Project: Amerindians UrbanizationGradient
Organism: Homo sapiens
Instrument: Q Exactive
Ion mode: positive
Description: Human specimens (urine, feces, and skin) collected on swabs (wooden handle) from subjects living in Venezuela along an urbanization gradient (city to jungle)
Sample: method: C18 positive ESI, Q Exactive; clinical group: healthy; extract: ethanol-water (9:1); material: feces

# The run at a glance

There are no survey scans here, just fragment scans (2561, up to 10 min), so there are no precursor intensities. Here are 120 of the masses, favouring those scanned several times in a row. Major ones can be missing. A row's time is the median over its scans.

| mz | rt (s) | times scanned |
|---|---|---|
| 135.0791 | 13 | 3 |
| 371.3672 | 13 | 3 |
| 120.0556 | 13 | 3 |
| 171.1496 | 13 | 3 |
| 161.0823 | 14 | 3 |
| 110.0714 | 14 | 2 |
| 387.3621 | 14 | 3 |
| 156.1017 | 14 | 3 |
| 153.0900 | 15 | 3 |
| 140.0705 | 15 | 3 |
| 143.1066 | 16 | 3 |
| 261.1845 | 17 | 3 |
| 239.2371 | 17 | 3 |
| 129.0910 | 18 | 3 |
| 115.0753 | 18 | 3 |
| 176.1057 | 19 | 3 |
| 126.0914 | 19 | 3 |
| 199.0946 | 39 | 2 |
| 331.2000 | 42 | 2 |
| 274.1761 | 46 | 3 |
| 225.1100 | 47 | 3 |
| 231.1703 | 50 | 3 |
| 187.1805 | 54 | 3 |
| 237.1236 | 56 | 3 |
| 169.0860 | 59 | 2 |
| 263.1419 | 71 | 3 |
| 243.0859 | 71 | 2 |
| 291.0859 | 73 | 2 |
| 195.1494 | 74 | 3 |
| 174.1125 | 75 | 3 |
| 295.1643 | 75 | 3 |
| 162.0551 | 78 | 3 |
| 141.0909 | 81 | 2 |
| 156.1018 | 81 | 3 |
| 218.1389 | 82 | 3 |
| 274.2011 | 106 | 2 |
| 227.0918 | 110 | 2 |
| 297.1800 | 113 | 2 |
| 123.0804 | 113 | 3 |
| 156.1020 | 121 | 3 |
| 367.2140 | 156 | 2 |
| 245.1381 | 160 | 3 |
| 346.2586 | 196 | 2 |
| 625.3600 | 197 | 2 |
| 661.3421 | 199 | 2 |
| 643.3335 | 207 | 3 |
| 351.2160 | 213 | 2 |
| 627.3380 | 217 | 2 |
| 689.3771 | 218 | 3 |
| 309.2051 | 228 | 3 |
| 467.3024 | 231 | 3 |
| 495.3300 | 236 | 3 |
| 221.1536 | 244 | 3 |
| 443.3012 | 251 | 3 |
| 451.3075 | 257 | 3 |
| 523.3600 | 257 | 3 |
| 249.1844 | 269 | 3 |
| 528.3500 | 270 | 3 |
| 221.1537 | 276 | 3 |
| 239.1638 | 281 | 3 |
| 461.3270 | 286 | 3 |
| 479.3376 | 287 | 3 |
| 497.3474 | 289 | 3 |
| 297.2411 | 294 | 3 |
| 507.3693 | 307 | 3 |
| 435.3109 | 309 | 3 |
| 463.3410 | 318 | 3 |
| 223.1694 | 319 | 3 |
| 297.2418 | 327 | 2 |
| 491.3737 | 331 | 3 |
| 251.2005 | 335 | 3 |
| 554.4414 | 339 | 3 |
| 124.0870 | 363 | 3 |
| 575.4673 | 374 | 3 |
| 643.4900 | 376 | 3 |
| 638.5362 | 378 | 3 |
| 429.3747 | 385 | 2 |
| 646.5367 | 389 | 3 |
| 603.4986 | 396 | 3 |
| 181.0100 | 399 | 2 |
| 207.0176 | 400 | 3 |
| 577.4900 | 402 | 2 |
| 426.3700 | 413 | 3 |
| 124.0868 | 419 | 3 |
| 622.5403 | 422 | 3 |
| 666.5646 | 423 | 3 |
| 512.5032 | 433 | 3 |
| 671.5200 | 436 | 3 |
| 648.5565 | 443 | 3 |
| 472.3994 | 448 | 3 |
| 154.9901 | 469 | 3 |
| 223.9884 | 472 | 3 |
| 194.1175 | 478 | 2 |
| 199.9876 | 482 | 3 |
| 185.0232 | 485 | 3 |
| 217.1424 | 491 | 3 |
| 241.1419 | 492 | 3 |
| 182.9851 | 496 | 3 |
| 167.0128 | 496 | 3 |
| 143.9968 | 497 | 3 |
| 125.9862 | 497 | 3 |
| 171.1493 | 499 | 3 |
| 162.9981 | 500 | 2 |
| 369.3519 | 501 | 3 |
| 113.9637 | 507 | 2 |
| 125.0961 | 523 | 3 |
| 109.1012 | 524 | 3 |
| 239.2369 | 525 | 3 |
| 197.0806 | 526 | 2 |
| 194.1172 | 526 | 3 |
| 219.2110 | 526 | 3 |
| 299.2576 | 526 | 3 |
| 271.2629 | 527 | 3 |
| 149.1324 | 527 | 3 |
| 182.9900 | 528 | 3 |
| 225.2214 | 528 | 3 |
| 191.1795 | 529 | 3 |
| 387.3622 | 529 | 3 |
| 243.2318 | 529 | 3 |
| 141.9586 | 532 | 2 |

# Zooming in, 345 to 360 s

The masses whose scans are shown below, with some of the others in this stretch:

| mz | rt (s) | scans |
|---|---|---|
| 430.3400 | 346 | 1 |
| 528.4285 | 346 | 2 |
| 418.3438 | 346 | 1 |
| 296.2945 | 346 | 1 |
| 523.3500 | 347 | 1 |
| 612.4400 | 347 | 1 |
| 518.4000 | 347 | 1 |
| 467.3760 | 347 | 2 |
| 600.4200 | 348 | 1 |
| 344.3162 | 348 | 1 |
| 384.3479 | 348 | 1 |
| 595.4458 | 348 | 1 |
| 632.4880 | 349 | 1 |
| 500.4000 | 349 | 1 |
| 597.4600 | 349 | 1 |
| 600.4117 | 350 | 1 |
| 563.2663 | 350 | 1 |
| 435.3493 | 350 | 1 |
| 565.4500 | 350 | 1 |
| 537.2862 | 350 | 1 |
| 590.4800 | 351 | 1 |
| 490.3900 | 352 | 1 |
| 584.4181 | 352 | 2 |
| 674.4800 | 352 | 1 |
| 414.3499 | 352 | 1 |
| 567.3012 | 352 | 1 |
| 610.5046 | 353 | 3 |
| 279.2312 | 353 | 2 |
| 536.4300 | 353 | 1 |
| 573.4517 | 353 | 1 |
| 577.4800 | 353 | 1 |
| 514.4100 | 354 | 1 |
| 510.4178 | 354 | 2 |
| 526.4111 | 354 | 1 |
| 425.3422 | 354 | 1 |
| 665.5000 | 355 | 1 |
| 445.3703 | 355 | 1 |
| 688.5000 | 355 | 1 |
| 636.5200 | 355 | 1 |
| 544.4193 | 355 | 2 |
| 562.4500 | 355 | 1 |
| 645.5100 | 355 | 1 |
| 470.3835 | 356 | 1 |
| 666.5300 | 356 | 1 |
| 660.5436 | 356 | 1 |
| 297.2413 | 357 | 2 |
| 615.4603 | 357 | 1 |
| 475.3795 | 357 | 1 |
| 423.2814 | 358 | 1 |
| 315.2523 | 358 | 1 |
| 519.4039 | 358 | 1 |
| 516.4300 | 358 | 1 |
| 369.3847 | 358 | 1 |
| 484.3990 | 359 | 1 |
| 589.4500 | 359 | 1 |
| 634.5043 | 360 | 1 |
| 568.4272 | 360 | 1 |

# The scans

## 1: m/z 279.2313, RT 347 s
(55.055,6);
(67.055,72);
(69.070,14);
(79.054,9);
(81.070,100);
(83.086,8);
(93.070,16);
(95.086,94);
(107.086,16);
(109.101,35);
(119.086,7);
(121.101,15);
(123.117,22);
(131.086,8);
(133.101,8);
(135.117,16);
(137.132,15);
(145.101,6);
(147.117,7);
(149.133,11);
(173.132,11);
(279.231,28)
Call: The ion is C18H31O2+. (p = 1.00). Class: Fatty Acyls.
Peak assignments:
m/z 279.231 C18H31O2+ (precursor)
m/z 149.133 C11H17+
m/z 147.117 C11H15+
m/z 145.101 C11H13+
m/z 137.132 C10H17+
m/z 131.086 C10H11+
m/z 123.117 C9H15+
m/z 119.086 C9H11+
m/z 109.101 C8H13+
m/z 107.086 C8H11+
m/z 95.086 C7H11+
m/z 93.070 C7H9+
m/z 83.086 C6H11+
m/z 81.070 C6H9+
m/z 79.054 C6H7+
m/z 69.070 C5H9+
m/z 67.055 C5H7+
m/z 55.055 C4H7+

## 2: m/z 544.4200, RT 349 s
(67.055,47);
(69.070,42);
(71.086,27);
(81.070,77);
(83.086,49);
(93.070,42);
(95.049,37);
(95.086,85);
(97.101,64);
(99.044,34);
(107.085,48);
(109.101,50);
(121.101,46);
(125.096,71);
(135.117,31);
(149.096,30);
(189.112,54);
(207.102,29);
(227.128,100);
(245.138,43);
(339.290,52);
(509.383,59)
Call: Ion C30H58NO7+, likely [M+NH4]+ of C30H54O7; structure open. (p = 0.97).
Peak assignments:
m/z 509.383 C30H53O6+ (loss of H2O + NH3)
m/z 339.290 C21H39O3+
m/z 245.138 C12H21O5+
m/z 227.128 C12H19O4+
m/z 207.102 C12H15O3+
m/z 189.112 C9H17O4+
m/z 149.096 C10H13O+
m/z 125.096 C8H13O+
m/z 109.101 C8H13+
m/z 107.085 C8H11+
m/z 99.044 C5H7O2+
m/z 97.101 C7H13+
m/z 95.086 C7H11+
m/z 95.049 C6H7O+
m/z 93.070 C7H9+
m/z 83.086 C6H11+
m/z 81.070 C6H9+
m/z 71.086 C5H11+
m/z 69.070 C5H9+
m/z 67.055 C5H7+

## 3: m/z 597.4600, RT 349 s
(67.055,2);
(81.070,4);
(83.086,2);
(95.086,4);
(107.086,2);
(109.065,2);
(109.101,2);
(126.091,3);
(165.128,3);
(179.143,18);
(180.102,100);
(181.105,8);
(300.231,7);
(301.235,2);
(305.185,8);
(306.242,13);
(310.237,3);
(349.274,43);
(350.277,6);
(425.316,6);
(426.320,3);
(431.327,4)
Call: Ion formula probably C37H61N2O4+. (p = 0.53).
Chance of each structure for C37H60N2O4 [M+H]+:
CCCCCCCC1CCC(CCCCCCN2C(=O)C=CC2=O)C(CCCCCN2C(=O)C=CC2=O)C1CCCCC: 17%
not listed: 83%
Peak assignments:
m/z 425.316 C27H41N2O2+
m/z 349.274 C22H37O3+
m/z 306.242 C19H32NO2+
m/z 305.185 C17H25N2O3+
m/z 300.231 C20H30NO+
m/z 180.102 C10H14NO2+
m/z 179.143 C12H19O+

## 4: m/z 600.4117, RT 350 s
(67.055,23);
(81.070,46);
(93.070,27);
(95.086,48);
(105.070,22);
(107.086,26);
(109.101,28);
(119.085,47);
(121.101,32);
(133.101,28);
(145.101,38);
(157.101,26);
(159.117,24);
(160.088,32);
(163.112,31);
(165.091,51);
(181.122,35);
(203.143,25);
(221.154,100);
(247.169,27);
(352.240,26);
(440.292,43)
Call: Small ions: 159.117 C12H15+, 157.101 C12H13+, 145.101 C11H13+, 119.085 C9H11+, 109.101 C8H13+, 107.086 C8H11+, 105.070 C8H9+, 95.086 C7H11+, 93.070 C7H9+, 81.070 C6H9+, 67.055 C5H7+.

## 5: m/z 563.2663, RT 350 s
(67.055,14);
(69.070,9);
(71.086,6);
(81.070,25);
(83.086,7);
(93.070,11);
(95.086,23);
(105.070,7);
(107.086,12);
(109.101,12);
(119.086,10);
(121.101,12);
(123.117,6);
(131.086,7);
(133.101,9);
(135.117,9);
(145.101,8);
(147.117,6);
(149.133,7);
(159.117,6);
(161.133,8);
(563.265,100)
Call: Small ions: 161.133 C12H17+, 159.117 C12H15+, 149.133 C11H17+, 147.117 C11H15+, 145.101 C11H13+, 131.086 C10H11+, 123.117 C9H15+, 119.086 C9H11+, 109.101 C8H13+, 107.086 C8H11+, 105.070 C8H9+, 95.086 C7H11+, 93.070 C7H9+, 83.086 C6H11+, 81.070 C6H9+, 71.086 C5H11+, 69.070 C5H9+, 67.055 C5H7+. Candidate ion formulas, none certain: C33H39O8+, score 0.08.

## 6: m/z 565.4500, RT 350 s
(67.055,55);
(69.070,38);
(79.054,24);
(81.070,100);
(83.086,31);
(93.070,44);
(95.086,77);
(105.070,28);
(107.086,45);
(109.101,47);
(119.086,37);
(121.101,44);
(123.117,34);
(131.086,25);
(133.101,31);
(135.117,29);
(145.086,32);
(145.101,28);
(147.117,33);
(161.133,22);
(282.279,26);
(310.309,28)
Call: Ion formula probably C34H61O6+. (p = 0.74).
Peak assignments:
m/z 161.133 C12H17+
m/z 147.117 C11H15+
m/z 145.101 C11H13+
m/z 145.086 C7H13O3+
m/z 131.086 C10H11+
m/z 123.117 C9H15+
m/z 119.086 C9H11+
m/z 109.101 C8H13+
m/z 107.086 C8H11+
m/z 105.070 C8H9+
m/z 95.086 C7H11+
m/z 93.070 C7H9+
m/z 83.086 C6H11+
m/z 81.070 C6H9+
m/z 79.054 C6H7+
m/z 69.070 C5H9+
m/z 67.055 C5H7+

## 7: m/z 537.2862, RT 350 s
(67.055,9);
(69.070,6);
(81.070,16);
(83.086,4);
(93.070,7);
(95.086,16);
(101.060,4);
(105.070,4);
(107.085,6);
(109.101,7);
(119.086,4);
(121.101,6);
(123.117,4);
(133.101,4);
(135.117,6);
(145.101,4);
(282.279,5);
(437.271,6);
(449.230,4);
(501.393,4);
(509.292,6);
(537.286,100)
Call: Ion C33H37N4O3+, likely [M+H]+ of C33H36N4O3; structure open. (p = 0.73).
Peak assignments:
m/z 537.286 C33H37N4O3+ (precursor)
m/z 509.292 C32H37N4O2+ (loss of CO)
m/z 437.271 C29H33N4+
m/z 145.101 C11H13+
m/z 123.117 C9H15+
m/z 119.086 C9H11+
m/z 109.101 C8H13+
m/z 107.085 C8H11+
m/z 105.070 C8H9+
m/z 101.060 C5H9O2+
m/z 95.086 C7H11+
m/z 93.070 C7H9+
m/z 83.086 C6H11+
m/z 81.070 C6H9+
m/z 69.070 C5H9+
m/z 67.055 C5H7+

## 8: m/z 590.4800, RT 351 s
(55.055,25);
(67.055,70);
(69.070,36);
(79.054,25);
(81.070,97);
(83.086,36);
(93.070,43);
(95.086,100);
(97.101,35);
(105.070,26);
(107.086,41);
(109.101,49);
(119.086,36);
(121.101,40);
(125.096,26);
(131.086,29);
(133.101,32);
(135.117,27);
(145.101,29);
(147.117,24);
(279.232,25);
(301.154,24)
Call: Ion formula probably C36H64NO5+. (p = 0.54).
Peak assignments:
m/z 279.232 C18H31O2+
m/z 147.117 C11H15+
m/z 145.101 C11H13+
m/z 131.086 C10H11+
m/z 125.096 C8H13O+
m/z 119.086 C9H11+
m/z 109.101 C8H13+
m/z 107.086 C8H11+
m/z 105.070 C8H9+
m/z 97.101 C7H13+
m/z 95.086 C7H11+
m/z 93.070 C7H9+
m/z 83.086 C6H11+
m/z 81.070 C6H9+
m/z 79.054 C6H7+
m/z 69.070 C5H9+
m/z 67.055 C5H7+
m/z 55.055 C4H7+

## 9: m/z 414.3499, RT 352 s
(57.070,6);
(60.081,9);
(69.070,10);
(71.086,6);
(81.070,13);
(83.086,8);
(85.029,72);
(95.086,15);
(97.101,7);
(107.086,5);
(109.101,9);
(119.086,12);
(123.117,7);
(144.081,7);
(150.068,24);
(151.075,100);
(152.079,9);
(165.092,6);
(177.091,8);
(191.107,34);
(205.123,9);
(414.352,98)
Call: Small ions: 144.081 C10H10N+, 123.117 C9H15+, 119.086 C9H11+, 109.101 C8H13+, 97.101 C7H13+, 95.086 C7H11+, 85.029 C4H5O2+, 83.086 C6H11+, 81.070 C6H9+, 71.086 C5H11+, 69.070 C5H9+, 60.081 C3H10N+, 57.070 C4H9+. Candidate ion formulas, none certain: C24H49NO2P+, score 0.21.

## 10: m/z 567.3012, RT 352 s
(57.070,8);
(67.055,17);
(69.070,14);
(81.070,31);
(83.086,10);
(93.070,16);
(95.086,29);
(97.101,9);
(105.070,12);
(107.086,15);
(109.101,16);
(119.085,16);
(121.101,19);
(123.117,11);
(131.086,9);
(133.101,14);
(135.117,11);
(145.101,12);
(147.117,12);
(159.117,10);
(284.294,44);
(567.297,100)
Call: Small ions: 159.117 C12H15+, 147.117 C11H15+, 145.101 C11H13+, 131.086 C10H11+, 123.117 C9H15+, 119.085 C9H11+, 109.101 C8H13+, 107.086 C8H11+, 105.070 C8H9+, 97.101 C7H13+, 95.086 C7H11+, 93.070 C7H9+, 83.086 C6H11+, 81.070 C6H9+, 69.070 C5H9+, 67.055 C5H7+, 57.070 C4H9+.

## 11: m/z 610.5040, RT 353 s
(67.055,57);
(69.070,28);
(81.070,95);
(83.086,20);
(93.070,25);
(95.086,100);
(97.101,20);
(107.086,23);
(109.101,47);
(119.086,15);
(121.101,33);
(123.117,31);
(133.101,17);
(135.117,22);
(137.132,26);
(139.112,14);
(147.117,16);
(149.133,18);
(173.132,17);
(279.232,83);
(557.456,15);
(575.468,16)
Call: A weak lead: FA 36:4;O4, C36H64O6, [M+NH4]+. (p = 0.51).
Peak assignments:
m/z 575.468 C36H63O5+ (loss of H2O + NH3)
m/z 557.456 C36H61O4+ (loss of 2 H2O + NH3)
m/z 279.232 C18H31O2+
m/z 173.132 C13H17+
m/z 149.133 C11H17+
m/z 147.117 C11H15+
m/z 139.112 C9H15O+
m/z 137.132 C10H17+
m/z 123.117 C9H15+
m/z 119.086 C9H11+
m/z 109.101 C8H13+
m/z 107.086 C8H11+
m/z 97.101 C7H13+
m/z 95.086 C7H11+
m/z 93.070 C7H9+
m/z 83.086 C6H11+
m/z 81.070 C6H9+
m/z 69.070 C5H9+
m/z 67.055 C5H7+

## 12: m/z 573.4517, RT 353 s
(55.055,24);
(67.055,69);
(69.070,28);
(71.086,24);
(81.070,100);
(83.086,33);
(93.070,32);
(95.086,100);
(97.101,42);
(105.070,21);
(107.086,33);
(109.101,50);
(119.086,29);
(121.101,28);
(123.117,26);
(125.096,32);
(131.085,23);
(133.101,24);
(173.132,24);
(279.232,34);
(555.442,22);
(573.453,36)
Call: Ion formula probably C34H62NaO5+. The call may need more than this one scan. (p = 0.62).
Peak assignments:
m/z 573.453 C34H62NaO5+ (precursor)
m/z 555.442 C34H60NaO4+ (loss of H2O)
m/z 279.232 C18H31O2+
m/z 173.132 C13H17+
m/z 131.085 C10H11+
m/z 125.096 C8H13O+
m/z 123.117 C9H15+
m/z 119.086 C9H11+
m/z 109.101 C8H13+
m/z 107.086 C8H11+
m/z 105.070 C8H9+
m/z 97.101 C7H13+
m/z 95.086 C7H11+
m/z 93.070 C7H9+
m/z 83.086 C6H11+
m/z 81.070 C6H9+
m/z 71.086 C5H11+
m/z 69.070 C5H9+
m/z 67.055 C5H7+
m/z 55.055 C4H7+

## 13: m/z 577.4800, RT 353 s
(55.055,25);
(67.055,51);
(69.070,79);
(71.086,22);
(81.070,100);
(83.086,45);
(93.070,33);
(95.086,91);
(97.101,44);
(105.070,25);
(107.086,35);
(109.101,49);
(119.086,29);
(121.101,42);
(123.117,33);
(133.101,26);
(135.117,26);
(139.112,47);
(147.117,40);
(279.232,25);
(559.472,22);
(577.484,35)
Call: Neutral losses: H2O to 559.472. Candidate ion formulas, none certain: C36H65O5+, score 0.76; C31H65N2O7+, score 0.17. Top candidate: [M+H]+ of C36H64O5. Under C36H65O5+: assigned ions: 559.472 C36H63O4+, 279.232 C18H31O2+, 147.117 C11H15+, 139.112 C9H15O+, 123.117 C9H15+, 119.086 C9H11+, 109.101 C8H13+, 107.086 C8H11+, 105.070 C8H9+, 97.101 C7H13+, 95.086 C7H11+, 93.070 C7H9+, 83.086 C6H11+, 81.070 C6H9+, 71.086 C5H11+, 69.070 C5H9+, 67.055 C5H7+, 55.055 C4H7+.

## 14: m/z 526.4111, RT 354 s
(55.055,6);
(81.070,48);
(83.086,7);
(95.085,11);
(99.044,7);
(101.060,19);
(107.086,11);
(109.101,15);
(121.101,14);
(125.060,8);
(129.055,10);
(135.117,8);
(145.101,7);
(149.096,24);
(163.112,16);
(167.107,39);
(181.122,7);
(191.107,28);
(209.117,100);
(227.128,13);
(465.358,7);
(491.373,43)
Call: Ion C30H56NO6+, likely [M+NH4]+ of C30H52O6; structure open. (p = 0.78).
Peak assignments:
m/z 491.373 C30H51O5+ (loss of H2O + NH3)
m/z 465.358 C28H49O5+ (loss of C2H7NO)
m/z 227.128 C12H19O4+
m/z 209.117 C12H17O3+
m/z 191.107 C12H15O2+
m/z 181.122 C11H17O2+
m/z 167.107 C10H15O2+
m/z 163.112 C11H15O+
m/z 149.096 C10H13O+
m/z 145.101 C11H13+
m/z 129.055 C6H9O3+
m/z 125.060 C7H9O2+
m/z 109.101 C8H13+
m/z 107.086 C8H11+
m/z 101.060 C5H9O2+
m/z 99.044 C5H7O2+
m/z 95.085 C7H11+
m/z 83.086 C6H11+
m/z 81.070 C6H9+
m/z 55.055 C4H7+

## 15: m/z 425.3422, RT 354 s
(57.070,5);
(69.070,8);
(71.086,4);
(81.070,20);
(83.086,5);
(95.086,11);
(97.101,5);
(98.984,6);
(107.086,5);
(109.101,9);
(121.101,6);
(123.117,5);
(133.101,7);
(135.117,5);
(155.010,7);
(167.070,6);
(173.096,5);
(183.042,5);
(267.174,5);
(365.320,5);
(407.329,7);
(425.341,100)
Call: Neutral losses: C2H4O2 to 365.320. Small ions: 123.117 C9H15+, 109.101 C8H13+, 107.086 C8H11+, 97.101 C7H13+, 95.086 C7H11+, 83.086 C6H11+, 81.070 C6H9+, 71.086 C5H11+, 69.070 C5H9+, 57.070 C4H9+.

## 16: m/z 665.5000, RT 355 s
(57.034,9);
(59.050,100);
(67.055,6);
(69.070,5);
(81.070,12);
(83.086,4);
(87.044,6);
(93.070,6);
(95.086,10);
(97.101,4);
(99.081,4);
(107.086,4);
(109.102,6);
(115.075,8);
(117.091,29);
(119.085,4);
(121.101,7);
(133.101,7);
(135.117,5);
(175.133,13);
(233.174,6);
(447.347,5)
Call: Ion C37H70NaO8+, likely [M+Na]+ of C37H70O8; structure open. This ion alone may not settle the call. (p = 0.79).
Peak assignments:
m/z 447.347 C26H48NaO4+
m/z 233.174 C12H25O4+
m/z 175.133 C9H19O3+
m/z 119.085 C9H11+
m/z 117.091 C6H13O2+
m/z 115.075 C6H11O2+
m/z 109.102 C8H13+
m/z 95.086 C7H11+
m/z 93.070 C7H9+
m/z 87.044 C4H7O2+
m/z 81.070 C6H9+
m/z 69.070 C5H9+
m/z 67.055 C5H7+
m/z 59.050 C3H7O+
m/z 57.034 C3H5O+

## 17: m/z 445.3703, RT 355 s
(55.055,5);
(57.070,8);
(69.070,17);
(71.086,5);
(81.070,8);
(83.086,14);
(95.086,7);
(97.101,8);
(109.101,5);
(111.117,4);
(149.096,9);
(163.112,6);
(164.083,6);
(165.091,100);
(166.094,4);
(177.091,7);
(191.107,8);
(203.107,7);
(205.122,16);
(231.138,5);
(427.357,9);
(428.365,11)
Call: Ion C29H49O3+, likely [M+H]+ of C29H48O3; structure open. (p = 0.86). Class: Prenol lipids.
Chance of each structure for C29H48O3 [M+H]+:
Cc1c(C)c2c(c(C)c1O)CC(=O)C(C)(CCCC(C)CCCC(C)CCCC(C)C)O2: 17%
Cc1c(C)c2c(c(C)c1O)CCC(C)(CCCC(C)CCCC(C)CCCC1(C)CO1)O2 (in silico): 6%
not listed: 77%
Peak assignments:
m/z 428.365 C29H48O2+•
m/z 427.357 C29H47O2+ (loss of H2O)
m/z 231.138 C15H19O2+
m/z 205.122 C13H17O2+
m/z 203.107 C13H15O2+
m/z 191.107 C12H15O2+
m/z 177.091 C11H13O2+
m/z 165.091 C10H13O2+
m/z 163.112 C11H15O+
m/z 149.096 C10H13O+
m/z 111.117 C8H15+
m/z 109.101 C8H13+
m/z 97.101 C7H13+
m/z 95.086 C7H11+
m/z 83.086 C6H11+
m/z 81.070 C6H9+
m/z 71.086 C5H11+
m/z 69.070 C5H9+
m/z 57.070 C4H9+
m/z 55.055 C4H7+

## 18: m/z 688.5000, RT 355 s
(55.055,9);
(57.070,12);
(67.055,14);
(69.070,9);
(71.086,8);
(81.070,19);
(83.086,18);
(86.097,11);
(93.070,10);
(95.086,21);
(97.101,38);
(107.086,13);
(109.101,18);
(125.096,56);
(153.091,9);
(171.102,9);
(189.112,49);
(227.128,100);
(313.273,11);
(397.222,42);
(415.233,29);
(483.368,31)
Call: Ion formula probably C37H70NO10+.
Peak assignments:
m/z 483.368 C28H51O6+
m/z 415.233 C21H35O8+
m/z 313.273 C19H37O3+
m/z 227.128 C12H19O4+
m/z 189.112 C9H17O4+
m/z 171.102 C9H15O3+
m/z 153.091 C9H13O2+
m/z 125.096 C8H13O+
m/z 109.101 C8H13+
m/z 107.086 C8H11+
m/z 97.101 C7H13+
m/z 95.086 C7H11+
m/z 93.070 C7H9+
m/z 83.086 C6H11+
m/z 81.070 C6H9+
m/z 71.086 C5H11+
m/z 69.070 C5H9+
m/z 67.055 C5H7+
m/z 57.070 C4H9+
m/z 55.055 C4H7+

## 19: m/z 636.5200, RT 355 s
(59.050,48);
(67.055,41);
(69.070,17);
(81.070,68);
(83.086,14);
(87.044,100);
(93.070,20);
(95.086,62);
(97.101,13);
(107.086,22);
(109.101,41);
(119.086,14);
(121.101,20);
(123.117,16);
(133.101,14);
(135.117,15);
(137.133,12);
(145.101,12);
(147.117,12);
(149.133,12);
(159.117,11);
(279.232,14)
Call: Ion formula probably C38H70NO6+.
Peak assignments:
m/z 279.232 C18H31O2+
m/z 159.117 C12H15+
m/z 149.133 C11H17+
m/z 147.117 C11H15+
m/z 145.101 C11H13+
m/z 137.133 C10H17+
m/z 123.117 C9H15+
m/z 119.086 C9H11+
m/z 109.101 C8H13+
m/z 107.086 C8H11+
m/z 97.101 C7H13+
m/z 95.086 C7H11+
m/z 93.070 C7H9+
m/z 87.044 C4H7O2+
m/z 83.086 C6H11+
m/z 81.070 C6H9+
m/z 69.070 C5H9+
m/z 67.055 C5H7+
m/z 59.050 C3H7O+

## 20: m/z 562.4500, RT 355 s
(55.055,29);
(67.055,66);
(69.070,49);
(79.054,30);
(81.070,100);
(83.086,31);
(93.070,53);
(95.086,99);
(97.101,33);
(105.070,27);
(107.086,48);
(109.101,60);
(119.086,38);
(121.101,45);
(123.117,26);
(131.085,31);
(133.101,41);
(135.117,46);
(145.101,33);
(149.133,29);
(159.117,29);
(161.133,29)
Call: Small ions: 161.133 C12H17+, 159.117 C12H15+, 149.133 C11H17+, 145.101 C11H13+, 131.085 C10H11+, 123.117 C9H15+, 119.086 C9H11+, 109.101 C8H13+, 107.086 C8H11+, 105.070 C8H9+, 97.101 C7H13+, 95.086 C7H11+, 93.070 C7H9+, 83.086 C6H11+, 81.070 C6H9+, 79.054 C6H7+, 69.070 C5H9+, 67.055 C5H7+, 55.055 C4H7+. Candidate ion formulas, none certain: C34H60NO5+, score 0.25.

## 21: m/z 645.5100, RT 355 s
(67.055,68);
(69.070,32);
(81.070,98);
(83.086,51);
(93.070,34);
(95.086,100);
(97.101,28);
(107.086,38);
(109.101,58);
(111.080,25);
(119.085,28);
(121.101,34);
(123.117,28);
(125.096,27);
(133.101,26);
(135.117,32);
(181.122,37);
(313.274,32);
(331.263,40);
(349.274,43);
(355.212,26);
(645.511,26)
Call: Ion formula probably C40H69O6+. (p = 0.55).
Peak assignments:
m/z 645.511 C40H69O6+ (precursor)
m/z 355.212 C19H31O6+
m/z 349.274 C22H37O3+
m/z 331.263 C22H35O2+
m/z 313.274 C19H37O3+
m/z 181.122 C11H17O2+
m/z 125.096 C8H13O+
m/z 123.117 C9H15+
m/z 119.085 C9H11+
m/z 111.080 C7H11O+
m/z 109.101 C8H13+
m/z 107.086 C8H11+
m/z 97.101 C7H13+
m/z 95.086 C7H11+
m/z 93.070 C7H9+
m/z 83.086 C6H11+
m/z 81.070 C6H9+
m/z 69.070 C5H9+
m/z 67.055 C5H7+

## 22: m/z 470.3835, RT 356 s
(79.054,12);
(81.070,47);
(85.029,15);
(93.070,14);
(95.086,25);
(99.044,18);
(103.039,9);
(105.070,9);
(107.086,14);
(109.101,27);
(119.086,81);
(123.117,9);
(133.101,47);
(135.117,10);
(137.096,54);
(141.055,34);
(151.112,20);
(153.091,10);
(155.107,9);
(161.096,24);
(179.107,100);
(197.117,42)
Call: Candidate ion formulas, none certain: C27H52NO5+, score 0.76. Under C27H52NO5+: assigned product ions: 197.117 C11H17O3+, 179.107 C11H15O2+, 161.096 C11H13O+, 155.107 C9H15O2+, 153.091 C9H13O2+, 151.112 C10H15O+, 141.055 C7H9O3+, 137.096 C9H13O+, 123.117 C9H15+, 119.086 C9H11+, 109.101 C8H13+, 107.086 C8H11+, 105.070 C8H9+, 103.039 C4H7O3+, 99.044 C5H7O2+, 95.086 C7H11+, 93.070 C7H9+, 85.029 C4H5O2+, 81.070 C6H9+, 79.054 C6H7+.

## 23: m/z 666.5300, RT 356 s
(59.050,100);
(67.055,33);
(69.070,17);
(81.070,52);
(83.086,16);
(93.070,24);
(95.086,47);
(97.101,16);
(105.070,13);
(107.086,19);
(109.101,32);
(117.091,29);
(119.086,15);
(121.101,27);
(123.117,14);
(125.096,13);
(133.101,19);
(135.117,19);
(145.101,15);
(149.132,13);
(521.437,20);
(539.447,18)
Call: Ion formula probably C39H72NO7+.
Peak assignments:
m/z 539.447 C36H59O3+
m/z 521.437 C36H57O2+
m/z 149.132 C11H17+
m/z 145.101 C11H13+
m/z 125.096 C8H13O+
m/z 123.117 C9H15+
m/z 119.086 C9H11+
m/z 117.091 C6H13O2+
m/z 109.101 C8H13+
m/z 107.086 C8H11+
m/z 105.070 C8H9+
m/z 97.101 C7H13+
m/z 95.086 C7H11+
m/z 93.070 C7H9+
m/z 83.086 C6H11+
m/z 81.070 C6H9+
m/z 69.070 C5H9+
m/z 67.055 C5H7+
m/z 59.050 C3H7O+

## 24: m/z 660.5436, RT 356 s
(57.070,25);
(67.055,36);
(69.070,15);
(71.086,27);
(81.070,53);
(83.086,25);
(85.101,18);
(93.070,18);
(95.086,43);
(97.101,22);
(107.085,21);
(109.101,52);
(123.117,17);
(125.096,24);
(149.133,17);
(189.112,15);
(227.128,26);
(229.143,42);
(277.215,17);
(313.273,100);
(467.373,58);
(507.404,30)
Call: Elutes with scan 16, and the two masses fit one molecule, C37H70O8, as [M+Na]+ there and [M+NH4]+ here. So this ion is probably C37H74NO8+.
Peak assignments:
m/z 313.273 C19H37O3+
m/z 277.215 C18H29O2+
m/z 229.143 C12H21O4+
m/z 227.128 C12H19O4+
m/z 189.112 C9H17O4+
m/z 149.133 C11H17+
m/z 125.096 C8H13O+
m/z 123.117 C9H15+
m/z 109.101 C8H13+
m/z 107.085 C8H11+
m/z 97.101 C7H13+
m/z 95.086 C7H11+
m/z 93.070 C7H9+
m/z 85.101 C6H13+
m/z 83.086 C6H11+
m/z 81.070 C6H9+
m/z 71.086 C5H11+
m/z 69.070 C5H9+
m/z 67.055 C5H7+
m/z 57.070 C4H9+

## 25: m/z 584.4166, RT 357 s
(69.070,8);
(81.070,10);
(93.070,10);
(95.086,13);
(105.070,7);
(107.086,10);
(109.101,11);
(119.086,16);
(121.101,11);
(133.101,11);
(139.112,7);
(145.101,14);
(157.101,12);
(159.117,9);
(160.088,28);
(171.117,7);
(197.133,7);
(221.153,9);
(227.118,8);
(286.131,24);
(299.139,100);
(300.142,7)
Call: Small ions: 171.117 C13H15+, 159.117 C12H15+, 157.101 C12H13+, 145.101 C11H13+, 119.086 C9H11+, 109.101 C8H13+, 107.086 C8H11+, 105.070 C8H9+, 95.086 C7H11+, 93.070 C7H9+, 81.070 C6H9+, 69.070 C5H9+.

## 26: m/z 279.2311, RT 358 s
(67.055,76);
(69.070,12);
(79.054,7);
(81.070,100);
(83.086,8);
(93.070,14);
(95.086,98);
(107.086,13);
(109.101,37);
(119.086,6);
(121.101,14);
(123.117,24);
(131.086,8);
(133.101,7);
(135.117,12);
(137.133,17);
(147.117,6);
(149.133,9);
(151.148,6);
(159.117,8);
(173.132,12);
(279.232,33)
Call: The ion is C18H31O2+. (p = 1.00). Class: Fatty Acyls.
Peak assignments:
m/z 279.232 C18H31O2+ (precursor)
m/z 151.148 C11H19+
m/z 149.133 C11H17+
m/z 147.117 C11H15+
m/z 137.133 C10H17+
m/z 131.086 C10H11+
m/z 123.117 C9H15+
m/z 119.086 C9H11+
m/z 109.101 C8H13+
m/z 107.086 C8H11+
m/z 95.086 C7H11+
m/z 93.070 C7H9+
m/z 83.086 C6H11+
m/z 81.070 C6H9+
m/z 79.054 C6H7+
m/z 69.070 C5H9+
m/z 67.055 C5H7+

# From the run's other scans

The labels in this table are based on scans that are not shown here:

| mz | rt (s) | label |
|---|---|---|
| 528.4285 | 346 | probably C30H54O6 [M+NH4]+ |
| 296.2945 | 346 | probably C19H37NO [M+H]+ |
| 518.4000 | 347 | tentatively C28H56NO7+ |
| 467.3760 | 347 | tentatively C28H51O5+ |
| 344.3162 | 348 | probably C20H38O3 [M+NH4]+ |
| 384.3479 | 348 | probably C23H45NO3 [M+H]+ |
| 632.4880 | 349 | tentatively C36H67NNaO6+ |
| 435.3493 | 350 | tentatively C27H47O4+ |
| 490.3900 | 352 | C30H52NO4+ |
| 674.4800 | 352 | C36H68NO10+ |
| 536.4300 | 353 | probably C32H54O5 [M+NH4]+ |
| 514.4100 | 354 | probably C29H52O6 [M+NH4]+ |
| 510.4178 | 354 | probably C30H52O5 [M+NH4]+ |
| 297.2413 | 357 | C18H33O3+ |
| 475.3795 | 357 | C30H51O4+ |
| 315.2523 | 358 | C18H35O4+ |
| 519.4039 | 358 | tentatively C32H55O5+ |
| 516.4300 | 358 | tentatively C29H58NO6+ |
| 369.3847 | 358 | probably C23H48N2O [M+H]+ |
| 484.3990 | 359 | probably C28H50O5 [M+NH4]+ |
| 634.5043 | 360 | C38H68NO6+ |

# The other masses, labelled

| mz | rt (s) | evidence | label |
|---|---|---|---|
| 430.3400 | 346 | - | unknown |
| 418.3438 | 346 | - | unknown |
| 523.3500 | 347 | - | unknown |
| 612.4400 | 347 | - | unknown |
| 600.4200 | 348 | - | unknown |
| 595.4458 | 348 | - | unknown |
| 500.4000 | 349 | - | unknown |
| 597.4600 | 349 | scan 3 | tentatively C37H61N2O4+ |
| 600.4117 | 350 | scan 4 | unknown |
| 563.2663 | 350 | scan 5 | unknown |
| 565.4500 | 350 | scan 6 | tentatively C34H61O6+ |
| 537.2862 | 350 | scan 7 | probably C33H36N4O3 [M+H]+ |
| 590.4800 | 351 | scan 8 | tentatively C36H64NO5+ |
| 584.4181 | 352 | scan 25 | unknown |
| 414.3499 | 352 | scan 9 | unknown |
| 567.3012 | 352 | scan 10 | unknown |
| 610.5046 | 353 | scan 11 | tentatively FA 36:4;O4, C36H64O6 [M+NH4]+ |
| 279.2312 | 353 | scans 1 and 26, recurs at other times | C18H31O2+ (perhaps background, or a peak's tail) |
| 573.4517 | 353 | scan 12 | tentatively C34H62NaO5+ |
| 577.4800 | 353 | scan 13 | unknown |
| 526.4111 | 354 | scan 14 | probably C30H52O6 [M+NH4]+ |
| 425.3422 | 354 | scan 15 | unknown |
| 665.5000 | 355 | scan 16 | probably C37H70O8 [M+Na]+ |
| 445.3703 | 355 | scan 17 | probably C29H48O3 [M+H]+ |
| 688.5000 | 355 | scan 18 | tentatively C37H70NO10+ |
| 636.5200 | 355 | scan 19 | tentatively C38H70NO6+ |
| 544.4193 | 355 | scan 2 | probably C30H54O7 [M+NH4]+ |
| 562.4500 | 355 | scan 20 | unknown |
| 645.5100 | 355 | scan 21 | tentatively C40H69O6+ |
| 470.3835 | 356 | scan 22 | unknown |
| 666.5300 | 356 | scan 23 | tentatively C39H72NO7+ |
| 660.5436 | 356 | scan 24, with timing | probably [M+NH4]+ of the molecule that gives 665.5000 (C37H70O8) |
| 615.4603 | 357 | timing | probably [M+Na]+ of the molecule that gives 610.5046 (tentatively FA 36:4;O4) |
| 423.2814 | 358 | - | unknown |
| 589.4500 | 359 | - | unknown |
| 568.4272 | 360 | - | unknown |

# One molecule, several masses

- At 353 s, 2 masses probably come from one molecule, tentatively FA 36:4;O4 (C36H64O6): 610.5046 [M+NH4]+ and 615.4603 [M+Na]+.
- At 355 s, 2 masses probably come from one molecule, C37H70O8: 665.5000 [M+Na]+ and 660.5436 [M+NH4]+.